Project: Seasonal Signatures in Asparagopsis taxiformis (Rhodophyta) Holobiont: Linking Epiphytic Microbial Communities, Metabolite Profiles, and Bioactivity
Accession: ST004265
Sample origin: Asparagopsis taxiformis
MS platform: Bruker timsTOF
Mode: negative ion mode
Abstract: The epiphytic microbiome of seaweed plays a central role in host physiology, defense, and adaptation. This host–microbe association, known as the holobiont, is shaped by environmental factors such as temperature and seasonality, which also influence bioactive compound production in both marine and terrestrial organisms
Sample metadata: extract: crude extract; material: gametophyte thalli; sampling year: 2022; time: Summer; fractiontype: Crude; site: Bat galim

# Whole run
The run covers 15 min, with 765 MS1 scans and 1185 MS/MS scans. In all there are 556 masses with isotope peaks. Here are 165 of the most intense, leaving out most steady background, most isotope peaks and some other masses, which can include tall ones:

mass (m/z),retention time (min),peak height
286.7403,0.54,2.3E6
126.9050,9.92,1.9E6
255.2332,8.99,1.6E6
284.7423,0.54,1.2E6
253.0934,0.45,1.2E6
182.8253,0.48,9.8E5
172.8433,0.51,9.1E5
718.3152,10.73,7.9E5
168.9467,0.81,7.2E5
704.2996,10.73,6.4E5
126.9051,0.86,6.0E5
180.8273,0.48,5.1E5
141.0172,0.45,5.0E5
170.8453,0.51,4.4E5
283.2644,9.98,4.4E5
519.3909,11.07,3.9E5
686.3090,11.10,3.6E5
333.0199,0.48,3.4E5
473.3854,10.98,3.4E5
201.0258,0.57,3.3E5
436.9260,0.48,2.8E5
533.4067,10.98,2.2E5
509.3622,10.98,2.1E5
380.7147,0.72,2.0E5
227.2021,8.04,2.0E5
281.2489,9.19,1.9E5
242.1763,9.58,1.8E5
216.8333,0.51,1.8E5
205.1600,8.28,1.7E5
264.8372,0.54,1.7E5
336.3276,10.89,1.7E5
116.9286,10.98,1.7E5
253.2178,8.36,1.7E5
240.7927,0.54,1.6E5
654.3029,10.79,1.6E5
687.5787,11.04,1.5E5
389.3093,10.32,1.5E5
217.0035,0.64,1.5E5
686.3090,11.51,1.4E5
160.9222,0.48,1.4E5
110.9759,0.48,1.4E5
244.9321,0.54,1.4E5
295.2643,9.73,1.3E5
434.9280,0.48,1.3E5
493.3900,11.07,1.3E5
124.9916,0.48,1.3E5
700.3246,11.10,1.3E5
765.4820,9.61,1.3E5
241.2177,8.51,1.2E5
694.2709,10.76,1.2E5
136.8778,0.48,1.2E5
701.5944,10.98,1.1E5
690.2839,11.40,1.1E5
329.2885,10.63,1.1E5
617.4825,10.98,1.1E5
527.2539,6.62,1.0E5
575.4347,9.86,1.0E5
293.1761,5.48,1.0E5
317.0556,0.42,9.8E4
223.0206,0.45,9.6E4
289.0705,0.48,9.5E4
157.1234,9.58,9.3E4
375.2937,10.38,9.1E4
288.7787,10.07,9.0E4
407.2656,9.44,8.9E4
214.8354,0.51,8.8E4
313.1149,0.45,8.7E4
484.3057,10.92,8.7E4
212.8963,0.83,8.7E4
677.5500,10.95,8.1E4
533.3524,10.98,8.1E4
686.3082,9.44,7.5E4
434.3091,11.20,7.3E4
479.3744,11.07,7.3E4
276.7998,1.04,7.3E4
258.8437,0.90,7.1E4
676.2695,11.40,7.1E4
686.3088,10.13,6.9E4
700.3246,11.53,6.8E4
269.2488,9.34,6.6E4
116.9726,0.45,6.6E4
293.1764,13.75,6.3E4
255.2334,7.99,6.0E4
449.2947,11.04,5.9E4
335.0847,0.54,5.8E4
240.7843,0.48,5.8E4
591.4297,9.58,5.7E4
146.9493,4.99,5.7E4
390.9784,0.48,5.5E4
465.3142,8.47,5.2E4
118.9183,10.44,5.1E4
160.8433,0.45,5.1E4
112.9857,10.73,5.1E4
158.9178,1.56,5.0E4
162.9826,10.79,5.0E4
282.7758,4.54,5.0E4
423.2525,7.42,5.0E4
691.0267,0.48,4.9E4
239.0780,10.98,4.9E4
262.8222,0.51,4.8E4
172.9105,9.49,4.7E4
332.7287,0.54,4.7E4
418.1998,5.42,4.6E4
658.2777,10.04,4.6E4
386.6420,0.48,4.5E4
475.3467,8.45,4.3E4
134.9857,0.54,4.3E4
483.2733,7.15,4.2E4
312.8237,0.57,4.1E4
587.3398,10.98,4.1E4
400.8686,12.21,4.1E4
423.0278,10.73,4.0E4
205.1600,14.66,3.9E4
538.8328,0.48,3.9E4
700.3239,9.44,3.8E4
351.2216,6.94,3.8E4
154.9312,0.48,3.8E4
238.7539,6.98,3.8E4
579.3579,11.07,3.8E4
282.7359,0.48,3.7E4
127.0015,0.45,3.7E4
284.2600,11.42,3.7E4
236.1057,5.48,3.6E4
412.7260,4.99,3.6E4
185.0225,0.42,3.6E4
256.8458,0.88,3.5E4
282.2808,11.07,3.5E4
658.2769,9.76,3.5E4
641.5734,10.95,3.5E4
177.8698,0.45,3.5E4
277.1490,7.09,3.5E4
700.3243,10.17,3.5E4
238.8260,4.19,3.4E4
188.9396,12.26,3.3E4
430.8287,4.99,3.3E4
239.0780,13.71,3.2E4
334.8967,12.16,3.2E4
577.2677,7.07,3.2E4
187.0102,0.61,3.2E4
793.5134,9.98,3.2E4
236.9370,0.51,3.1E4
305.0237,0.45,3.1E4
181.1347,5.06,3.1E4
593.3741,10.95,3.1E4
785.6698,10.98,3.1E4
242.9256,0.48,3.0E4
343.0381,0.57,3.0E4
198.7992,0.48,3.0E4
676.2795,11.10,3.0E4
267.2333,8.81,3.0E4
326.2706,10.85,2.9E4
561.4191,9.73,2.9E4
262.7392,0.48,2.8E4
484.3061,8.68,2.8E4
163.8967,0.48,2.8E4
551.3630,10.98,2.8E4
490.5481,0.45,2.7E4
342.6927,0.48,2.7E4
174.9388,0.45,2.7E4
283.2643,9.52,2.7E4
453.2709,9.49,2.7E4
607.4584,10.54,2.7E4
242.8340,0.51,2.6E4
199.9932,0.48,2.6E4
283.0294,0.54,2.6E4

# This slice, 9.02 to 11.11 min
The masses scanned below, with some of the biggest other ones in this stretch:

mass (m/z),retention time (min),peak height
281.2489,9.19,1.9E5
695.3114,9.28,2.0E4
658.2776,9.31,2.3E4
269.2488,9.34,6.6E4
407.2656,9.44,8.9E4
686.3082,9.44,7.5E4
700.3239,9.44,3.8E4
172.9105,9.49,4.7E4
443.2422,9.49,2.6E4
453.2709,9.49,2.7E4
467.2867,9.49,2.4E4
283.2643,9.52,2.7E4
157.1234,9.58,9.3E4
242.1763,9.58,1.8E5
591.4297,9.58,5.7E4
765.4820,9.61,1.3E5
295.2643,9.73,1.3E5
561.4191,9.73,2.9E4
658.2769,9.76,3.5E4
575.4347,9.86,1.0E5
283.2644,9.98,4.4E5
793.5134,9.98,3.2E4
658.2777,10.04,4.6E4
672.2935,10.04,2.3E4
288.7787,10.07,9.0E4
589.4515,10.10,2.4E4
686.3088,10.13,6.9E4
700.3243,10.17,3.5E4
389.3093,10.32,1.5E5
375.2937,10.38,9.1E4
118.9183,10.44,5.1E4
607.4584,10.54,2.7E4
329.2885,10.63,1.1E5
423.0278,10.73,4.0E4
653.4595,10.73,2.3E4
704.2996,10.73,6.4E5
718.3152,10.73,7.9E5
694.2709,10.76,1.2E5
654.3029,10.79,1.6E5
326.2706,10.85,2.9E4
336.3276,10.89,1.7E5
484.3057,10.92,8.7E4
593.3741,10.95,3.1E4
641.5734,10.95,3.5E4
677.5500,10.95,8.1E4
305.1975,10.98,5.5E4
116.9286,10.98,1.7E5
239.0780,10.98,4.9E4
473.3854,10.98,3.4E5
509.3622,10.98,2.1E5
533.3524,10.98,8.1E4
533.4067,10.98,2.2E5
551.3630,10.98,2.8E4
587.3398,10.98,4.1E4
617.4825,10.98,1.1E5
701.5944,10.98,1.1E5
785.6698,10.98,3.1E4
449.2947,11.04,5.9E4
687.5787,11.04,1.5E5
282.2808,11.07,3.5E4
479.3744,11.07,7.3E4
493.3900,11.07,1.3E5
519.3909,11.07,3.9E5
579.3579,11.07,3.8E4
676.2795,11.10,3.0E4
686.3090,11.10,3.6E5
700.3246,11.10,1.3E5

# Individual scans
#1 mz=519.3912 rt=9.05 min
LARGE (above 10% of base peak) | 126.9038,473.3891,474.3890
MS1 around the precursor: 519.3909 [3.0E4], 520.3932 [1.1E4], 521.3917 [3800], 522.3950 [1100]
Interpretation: The ion is C28H55O8-. A better scan would help confirm this.

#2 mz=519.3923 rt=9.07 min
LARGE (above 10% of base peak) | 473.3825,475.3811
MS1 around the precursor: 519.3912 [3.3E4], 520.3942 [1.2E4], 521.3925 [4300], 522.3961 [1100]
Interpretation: Ion formula probably C28H55O8-. A better scan would help confirm this.

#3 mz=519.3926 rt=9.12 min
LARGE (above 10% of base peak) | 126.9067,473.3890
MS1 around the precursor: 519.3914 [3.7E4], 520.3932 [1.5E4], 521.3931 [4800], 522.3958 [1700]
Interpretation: The ion is C28H55O8-. A better scan would help confirm this.

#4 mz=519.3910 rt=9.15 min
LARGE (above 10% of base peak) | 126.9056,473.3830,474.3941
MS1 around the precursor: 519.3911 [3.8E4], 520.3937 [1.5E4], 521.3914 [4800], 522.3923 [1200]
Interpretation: Ion formula probably C28H55O8-.
Peaks: 473.3830 C27H53O6- (CH2O2 lost)

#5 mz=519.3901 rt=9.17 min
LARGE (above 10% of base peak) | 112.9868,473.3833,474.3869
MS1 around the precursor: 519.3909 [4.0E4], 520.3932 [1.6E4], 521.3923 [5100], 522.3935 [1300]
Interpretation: The ion is C28H55O8-. A better scan would help confirm this.
Peaks: 473.3833 C27H53O6- (CH2O2 lost)

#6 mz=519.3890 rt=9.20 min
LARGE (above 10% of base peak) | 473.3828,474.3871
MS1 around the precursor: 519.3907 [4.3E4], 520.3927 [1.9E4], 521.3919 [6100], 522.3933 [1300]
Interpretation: Ion formula probably C28H55O8-.

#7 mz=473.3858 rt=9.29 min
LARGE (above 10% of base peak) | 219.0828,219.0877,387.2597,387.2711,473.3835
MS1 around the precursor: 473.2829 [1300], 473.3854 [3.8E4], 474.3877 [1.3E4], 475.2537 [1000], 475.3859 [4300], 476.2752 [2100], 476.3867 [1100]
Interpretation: This mass peaks at the same time as that of scan 1, and the two masses fit one molecule, C27H54O6, as [M+HCOO]- there and [M-H]- here. So this ion is probably C27H53O6-.

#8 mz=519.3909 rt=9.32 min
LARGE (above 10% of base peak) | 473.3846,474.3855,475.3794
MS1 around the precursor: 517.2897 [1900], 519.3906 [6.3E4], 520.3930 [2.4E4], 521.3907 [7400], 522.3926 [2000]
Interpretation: Ion formula probably C28H55O8-. A better scan would help confirm this.
Peaks: 473.3846 C27H53O6- (CH2O2 lost)

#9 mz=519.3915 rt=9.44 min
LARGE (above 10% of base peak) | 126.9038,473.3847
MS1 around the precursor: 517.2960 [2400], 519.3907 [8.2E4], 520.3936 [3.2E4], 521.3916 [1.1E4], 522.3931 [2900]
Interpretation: Ion formula probably C28H55O8-.
Peaks: 473.3847 C27H53O6- (CH2O2 lost)

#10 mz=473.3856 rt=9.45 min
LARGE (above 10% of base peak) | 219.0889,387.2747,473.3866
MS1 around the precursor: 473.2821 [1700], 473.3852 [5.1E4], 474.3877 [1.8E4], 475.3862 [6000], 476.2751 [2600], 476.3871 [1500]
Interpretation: This mass peaks at the same time as that of scan 1, and the two masses fit one molecule, C27H54O6, as [M+HCOO]- there and [M-H]- here. The ion is then C27H53O6-.

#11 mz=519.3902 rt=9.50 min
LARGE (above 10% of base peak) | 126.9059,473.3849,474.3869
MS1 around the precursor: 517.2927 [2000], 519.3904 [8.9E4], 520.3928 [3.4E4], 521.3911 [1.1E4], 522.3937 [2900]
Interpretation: The ion is C28H55O8-. A better scan would help confirm this.
Peaks: 473.3849 C27H53O6- (CH2O2 lost)

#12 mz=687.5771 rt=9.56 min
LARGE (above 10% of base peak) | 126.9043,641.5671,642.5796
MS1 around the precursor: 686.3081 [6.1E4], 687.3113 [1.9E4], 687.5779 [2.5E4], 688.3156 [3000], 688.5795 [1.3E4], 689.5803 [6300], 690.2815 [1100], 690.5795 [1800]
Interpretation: Ion formula probably C40H79O8-. A better scan would help confirm this. Some main peaks are unassigned, so the spectrum may be mixed.

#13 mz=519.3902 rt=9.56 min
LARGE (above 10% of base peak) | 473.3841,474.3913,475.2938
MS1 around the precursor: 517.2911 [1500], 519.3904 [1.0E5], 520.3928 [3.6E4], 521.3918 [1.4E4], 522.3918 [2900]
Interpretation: The ion is C28H55O8-.
Peaks: 473.3841 C27H53O6- (CH2O2 lost)

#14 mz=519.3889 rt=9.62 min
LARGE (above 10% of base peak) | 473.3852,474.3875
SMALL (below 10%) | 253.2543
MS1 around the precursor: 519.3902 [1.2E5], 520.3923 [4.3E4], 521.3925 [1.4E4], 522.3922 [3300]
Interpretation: The ion is C28H55O8-. A better scan would help confirm this.
Peaks: 253.2543 C17H33O-; 473.3852 C27H53O6- (CH2O2 lost)

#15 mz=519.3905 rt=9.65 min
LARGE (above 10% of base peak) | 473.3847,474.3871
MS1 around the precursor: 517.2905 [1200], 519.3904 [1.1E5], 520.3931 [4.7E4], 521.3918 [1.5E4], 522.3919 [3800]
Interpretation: Ion formula probably C28H55O8-.
Peaks: 473.3847 C27H53O6- (CH2O2 lost)

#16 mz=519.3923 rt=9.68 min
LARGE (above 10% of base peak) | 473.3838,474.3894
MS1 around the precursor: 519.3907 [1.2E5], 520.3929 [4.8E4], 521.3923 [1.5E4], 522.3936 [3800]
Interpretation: Ion formula probably C28H55O8-.
Peaks: 473.3838 C27H53O6- (CH2O2 lost)

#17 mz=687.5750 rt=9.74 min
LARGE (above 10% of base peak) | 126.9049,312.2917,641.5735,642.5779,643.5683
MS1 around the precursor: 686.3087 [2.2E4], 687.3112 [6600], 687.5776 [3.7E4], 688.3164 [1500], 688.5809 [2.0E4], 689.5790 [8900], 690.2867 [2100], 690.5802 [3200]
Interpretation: Likely inorganic or metal-containing ion. A better scan would help confirm this.

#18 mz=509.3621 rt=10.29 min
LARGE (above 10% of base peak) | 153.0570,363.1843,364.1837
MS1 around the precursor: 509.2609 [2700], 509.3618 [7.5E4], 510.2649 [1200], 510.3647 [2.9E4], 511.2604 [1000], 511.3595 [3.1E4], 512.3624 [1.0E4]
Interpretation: This mass peaks at the same time as that of scan 1, and together they fit one molecule, C27H54O6, as [M+HCOO]- there and [M+Cl]- here. So this ion is probably C27H54ClO6-.

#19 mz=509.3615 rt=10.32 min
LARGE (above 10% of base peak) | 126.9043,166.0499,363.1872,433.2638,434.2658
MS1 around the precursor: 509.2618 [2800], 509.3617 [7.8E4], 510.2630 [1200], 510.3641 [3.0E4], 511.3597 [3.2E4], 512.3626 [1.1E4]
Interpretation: This mass peaks at the same time as that of scan 1, and together they fit one molecule, C27H54O6, as [M+HCOO]- there and [M+Cl]- here. That would make the ion C27H54ClO6-.

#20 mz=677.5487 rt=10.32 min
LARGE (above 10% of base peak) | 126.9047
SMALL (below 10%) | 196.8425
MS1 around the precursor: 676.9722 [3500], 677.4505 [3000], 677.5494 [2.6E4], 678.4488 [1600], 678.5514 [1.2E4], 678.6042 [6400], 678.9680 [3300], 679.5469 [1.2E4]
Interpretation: This mass peaks at the same time as that of scan 12, and the two masses fit one molecule, C39H78O6, as [M+HCOO]- there and [M+Cl]- here. Without that clue: Likely inorganic or metal-containing ion. A better scan would help confirm this.

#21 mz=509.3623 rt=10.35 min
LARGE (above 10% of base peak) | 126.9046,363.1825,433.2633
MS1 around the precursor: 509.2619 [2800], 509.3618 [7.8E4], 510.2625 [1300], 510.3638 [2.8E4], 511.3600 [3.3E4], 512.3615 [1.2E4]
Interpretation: This mass peaks at the same time as that of scan 1, and together they fit one molecule, C27H54O6, as [M+HCOO]- there and [M+Cl]- here. The ion is then C27H54ClO6-.

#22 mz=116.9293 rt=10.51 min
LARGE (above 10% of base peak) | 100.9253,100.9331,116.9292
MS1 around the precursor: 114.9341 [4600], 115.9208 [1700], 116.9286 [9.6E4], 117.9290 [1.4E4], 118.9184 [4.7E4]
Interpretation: Likely inorganic or metal-containing ion. A better scan would help confirm this.

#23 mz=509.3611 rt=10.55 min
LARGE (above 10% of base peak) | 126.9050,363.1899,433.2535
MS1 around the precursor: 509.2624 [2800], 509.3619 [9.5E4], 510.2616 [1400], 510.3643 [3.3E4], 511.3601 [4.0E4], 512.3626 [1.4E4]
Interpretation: This mass peaks at the same time as that of scan 1, and together they fit one molecule, C27H54O6, as [M+HCOO]- there and [M+Cl]- here. So this ion is probably C27H54ClO6-.

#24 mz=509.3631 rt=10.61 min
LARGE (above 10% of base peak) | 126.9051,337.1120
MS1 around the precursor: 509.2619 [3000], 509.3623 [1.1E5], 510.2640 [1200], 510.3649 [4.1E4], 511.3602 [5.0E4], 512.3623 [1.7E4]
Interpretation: This mass peaks at the same time as that of scan 1, and together they fit one molecule, C27H54O6, as [M+HCOO]- there and [M+Cl]- here. Going by this scan only: Ion formula probably C33H49O4-. A better scan would help confirm this. Some main peaks are unassigned, so the spectrum may be mixed.

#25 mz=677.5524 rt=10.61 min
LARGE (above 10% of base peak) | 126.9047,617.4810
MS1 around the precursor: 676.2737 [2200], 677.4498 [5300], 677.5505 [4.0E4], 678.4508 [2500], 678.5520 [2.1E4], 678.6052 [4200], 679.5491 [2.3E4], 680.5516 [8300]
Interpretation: This mass peaks at the same time as that of scan 12, and together they fit one molecule, C39H78O6, as [M+HCOO]- there and [M+Cl]- here. From this scan alone: Likely inorganic or metal-containing ion. A better scan would help confirm this.

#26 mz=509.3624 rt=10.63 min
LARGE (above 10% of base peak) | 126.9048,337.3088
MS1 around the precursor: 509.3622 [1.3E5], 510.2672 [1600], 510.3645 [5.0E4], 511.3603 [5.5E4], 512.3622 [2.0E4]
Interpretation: This mass peaks at the same time as that of scan 1, and the two masses fit one molecule, C27H54O6, as [M+HCOO]- there and [M+Cl]- here. From this scan alone: Ion formula probably C33H49O4-. A better scan would help confirm this. Some main peaks are unassigned, so the spectrum may be mixed.

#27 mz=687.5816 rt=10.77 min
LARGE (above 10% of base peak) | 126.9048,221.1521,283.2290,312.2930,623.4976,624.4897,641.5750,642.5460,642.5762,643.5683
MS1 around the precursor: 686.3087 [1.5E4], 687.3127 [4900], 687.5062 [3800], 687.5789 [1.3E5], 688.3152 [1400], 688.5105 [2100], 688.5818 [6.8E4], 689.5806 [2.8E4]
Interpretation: Ion formula probably C40H79O8-. A better scan would help confirm this.

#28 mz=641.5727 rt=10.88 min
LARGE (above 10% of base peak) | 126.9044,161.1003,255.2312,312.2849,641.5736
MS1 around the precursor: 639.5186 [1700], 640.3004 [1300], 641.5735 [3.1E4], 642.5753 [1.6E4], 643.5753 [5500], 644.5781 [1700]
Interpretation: This mass peaks at the same time as that of scan 12, and the two masses fit one molecule, C39H78O6, as [M+HCOO]- there and [M-H]- here. The ion is then C39H77O6-.

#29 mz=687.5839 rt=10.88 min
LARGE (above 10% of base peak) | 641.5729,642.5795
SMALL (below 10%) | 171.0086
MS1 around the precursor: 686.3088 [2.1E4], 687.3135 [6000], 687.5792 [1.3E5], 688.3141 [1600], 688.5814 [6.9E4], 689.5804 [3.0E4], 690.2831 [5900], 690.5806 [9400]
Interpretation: Likely inorganic or metal-containing ion. A better scan would help confirm this.

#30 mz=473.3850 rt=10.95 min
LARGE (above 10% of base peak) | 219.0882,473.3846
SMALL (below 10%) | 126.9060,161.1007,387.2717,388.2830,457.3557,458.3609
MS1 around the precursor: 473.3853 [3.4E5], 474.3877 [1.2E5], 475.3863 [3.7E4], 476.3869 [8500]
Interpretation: This mass peaks at the same time as that of scan 1, and together they fit one molecule, C27H54O6, as [M+HCOO]- there and [M-H]- here. That would make the ion C27H53O6-.

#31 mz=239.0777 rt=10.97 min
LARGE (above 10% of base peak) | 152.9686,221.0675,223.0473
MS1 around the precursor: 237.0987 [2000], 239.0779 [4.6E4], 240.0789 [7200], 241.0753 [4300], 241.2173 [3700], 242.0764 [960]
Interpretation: Likely formula C8H16O8 ([M-H]-, ion C8H15O8-). A better scan would help confirm this.
Peaks: 221.0675 C8H13O7- (H2O lost)
Chance of each structure for C8H16O8 [M-H]-: 3,4,5,6,7,8-hexahydroxyoctanoic acid, O=C(O)CC(O)C(O)C(O)C(O)C(O)CO 0.05; cyclooctane-1,2,3,4,5,6,7,8-octol, OC1C(O)C(O)C(O)C(O)C(O)C(O)C1O 0.05; 2,4,5,6,7,8-hexahydroxyoctanoic acid, O=C(O)C(O)CC(O)C(O)C(O)C(O)CO (in silico) 0.03; other 0.87

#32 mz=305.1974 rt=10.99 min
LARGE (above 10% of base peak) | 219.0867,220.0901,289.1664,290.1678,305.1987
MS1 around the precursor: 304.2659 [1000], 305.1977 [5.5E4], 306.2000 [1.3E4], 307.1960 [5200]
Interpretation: Ion formula probably C15H29O6-. A better scan would help confirm this.
Peaks: 219.0867 C9H15O6- (C6H14 lost); 289.1664 C14H25O6- (CH4 lost); 305.1987 C15H29O6- precursor

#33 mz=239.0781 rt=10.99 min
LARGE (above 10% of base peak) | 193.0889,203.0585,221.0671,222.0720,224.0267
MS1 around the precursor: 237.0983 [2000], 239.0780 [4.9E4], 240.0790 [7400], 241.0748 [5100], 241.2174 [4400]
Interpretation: Likely formula C8H16O8 ([M-H]-, ion C8H15O8-). A better scan would help confirm this.
Peaks: 221.0671 C8H13O7- (H2O lost)
Chance of each structure for C8H16O8 [M-H]-: 3,4,5,6,7,8-hexahydroxyoctanoic acid, O=C(O)CC(O)C(O)C(O)C(O)C(O)CO 0.05; cyclooctane-1,2,3,4,5,6,7,8-octol, OC1C(O)C(O)C(O)C(O)C(O)C(O)C1O 0.05; 2,4,5,6,7,8-hexahydroxyoctanoic acid, O=C(O)C(O)CC(O)C(O)C(O)C(O)CO (in silico) 0.03; other 0.87

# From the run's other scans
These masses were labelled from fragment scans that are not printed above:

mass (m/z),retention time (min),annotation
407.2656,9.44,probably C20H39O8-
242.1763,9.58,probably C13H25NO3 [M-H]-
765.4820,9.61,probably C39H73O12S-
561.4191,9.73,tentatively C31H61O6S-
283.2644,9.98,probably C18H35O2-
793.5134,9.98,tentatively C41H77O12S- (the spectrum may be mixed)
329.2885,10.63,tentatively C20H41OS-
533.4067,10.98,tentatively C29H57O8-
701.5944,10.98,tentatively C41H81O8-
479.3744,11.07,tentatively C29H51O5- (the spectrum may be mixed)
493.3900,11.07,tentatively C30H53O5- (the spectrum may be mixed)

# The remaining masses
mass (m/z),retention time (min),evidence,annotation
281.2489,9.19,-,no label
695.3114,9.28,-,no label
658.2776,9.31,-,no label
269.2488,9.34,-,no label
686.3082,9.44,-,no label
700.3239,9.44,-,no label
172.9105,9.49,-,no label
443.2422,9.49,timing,probably [M+Cl]- of the molecule that gives 407.2656 (C20H40O8)
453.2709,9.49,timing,probably [M+HCOO]- of the molecule that gives 407.2656 (C20H40O8)
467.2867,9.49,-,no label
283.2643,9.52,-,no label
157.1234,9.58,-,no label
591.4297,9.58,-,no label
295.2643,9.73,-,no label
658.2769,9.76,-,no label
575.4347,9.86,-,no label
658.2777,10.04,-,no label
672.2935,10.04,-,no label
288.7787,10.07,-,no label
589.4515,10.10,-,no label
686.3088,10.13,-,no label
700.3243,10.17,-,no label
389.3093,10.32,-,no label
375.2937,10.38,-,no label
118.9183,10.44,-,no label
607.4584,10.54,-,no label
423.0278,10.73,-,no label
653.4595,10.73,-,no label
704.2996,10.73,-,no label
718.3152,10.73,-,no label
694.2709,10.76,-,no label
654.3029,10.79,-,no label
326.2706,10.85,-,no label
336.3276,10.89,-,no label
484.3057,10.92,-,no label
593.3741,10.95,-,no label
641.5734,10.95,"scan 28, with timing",probably [M-H]- of the molecule that gives 687.5787 (tentatively C39H78O6)
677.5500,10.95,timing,probably [M+Cl]- of the molecule that gives 687.5787 (tentatively C39H78O6)
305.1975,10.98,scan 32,tentatively C15H29O6-
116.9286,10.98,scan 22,probably an inorganic or metal-containing ion
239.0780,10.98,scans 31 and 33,probably C8H16O8 [M-H]-
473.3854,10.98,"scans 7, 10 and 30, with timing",probably [M-H]- of the molecule that gives 519.3909 (C27H54O6)
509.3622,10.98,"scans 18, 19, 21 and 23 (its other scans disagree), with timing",probably [M+Cl]- of the molecule that gives 519.3909 (C27H54O6)
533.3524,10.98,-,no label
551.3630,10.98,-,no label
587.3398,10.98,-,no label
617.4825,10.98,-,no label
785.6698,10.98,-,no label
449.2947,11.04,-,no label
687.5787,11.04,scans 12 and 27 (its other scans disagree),"tentatively C40H79O8- (the spectrum may be mixed), which with 641.5734 and 677.5500 fits [M+HCOO]- of C39H78O6"
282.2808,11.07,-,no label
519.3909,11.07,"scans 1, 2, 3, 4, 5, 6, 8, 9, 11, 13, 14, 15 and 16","probably C28H55O8-, which with 473.3854 and 509.3622 fits [M+HCOO]- of C27H54O6"
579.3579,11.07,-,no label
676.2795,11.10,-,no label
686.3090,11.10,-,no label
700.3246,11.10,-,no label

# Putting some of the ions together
- At 9.44 min, 3 masses probably come from one molecule, C20H40O8: 407.2656 [M-H]-, 453.2709 [M+HCOO]- and 443.2422 [M+Cl]-.
- At 11.04 min, 3 masses probably come from one molecule, C39H78O6: 687.5787 [M+HCOO]-, 641.5734 [M-H]- and 677.5500 [M+Cl]-.
- At 11.07 min, 3 masses probably come from one molecule, C27H54O6: 519.3909 [M+HCOO]-, 473.3854 [M-H]- and 509.3622 [M+Cl]-.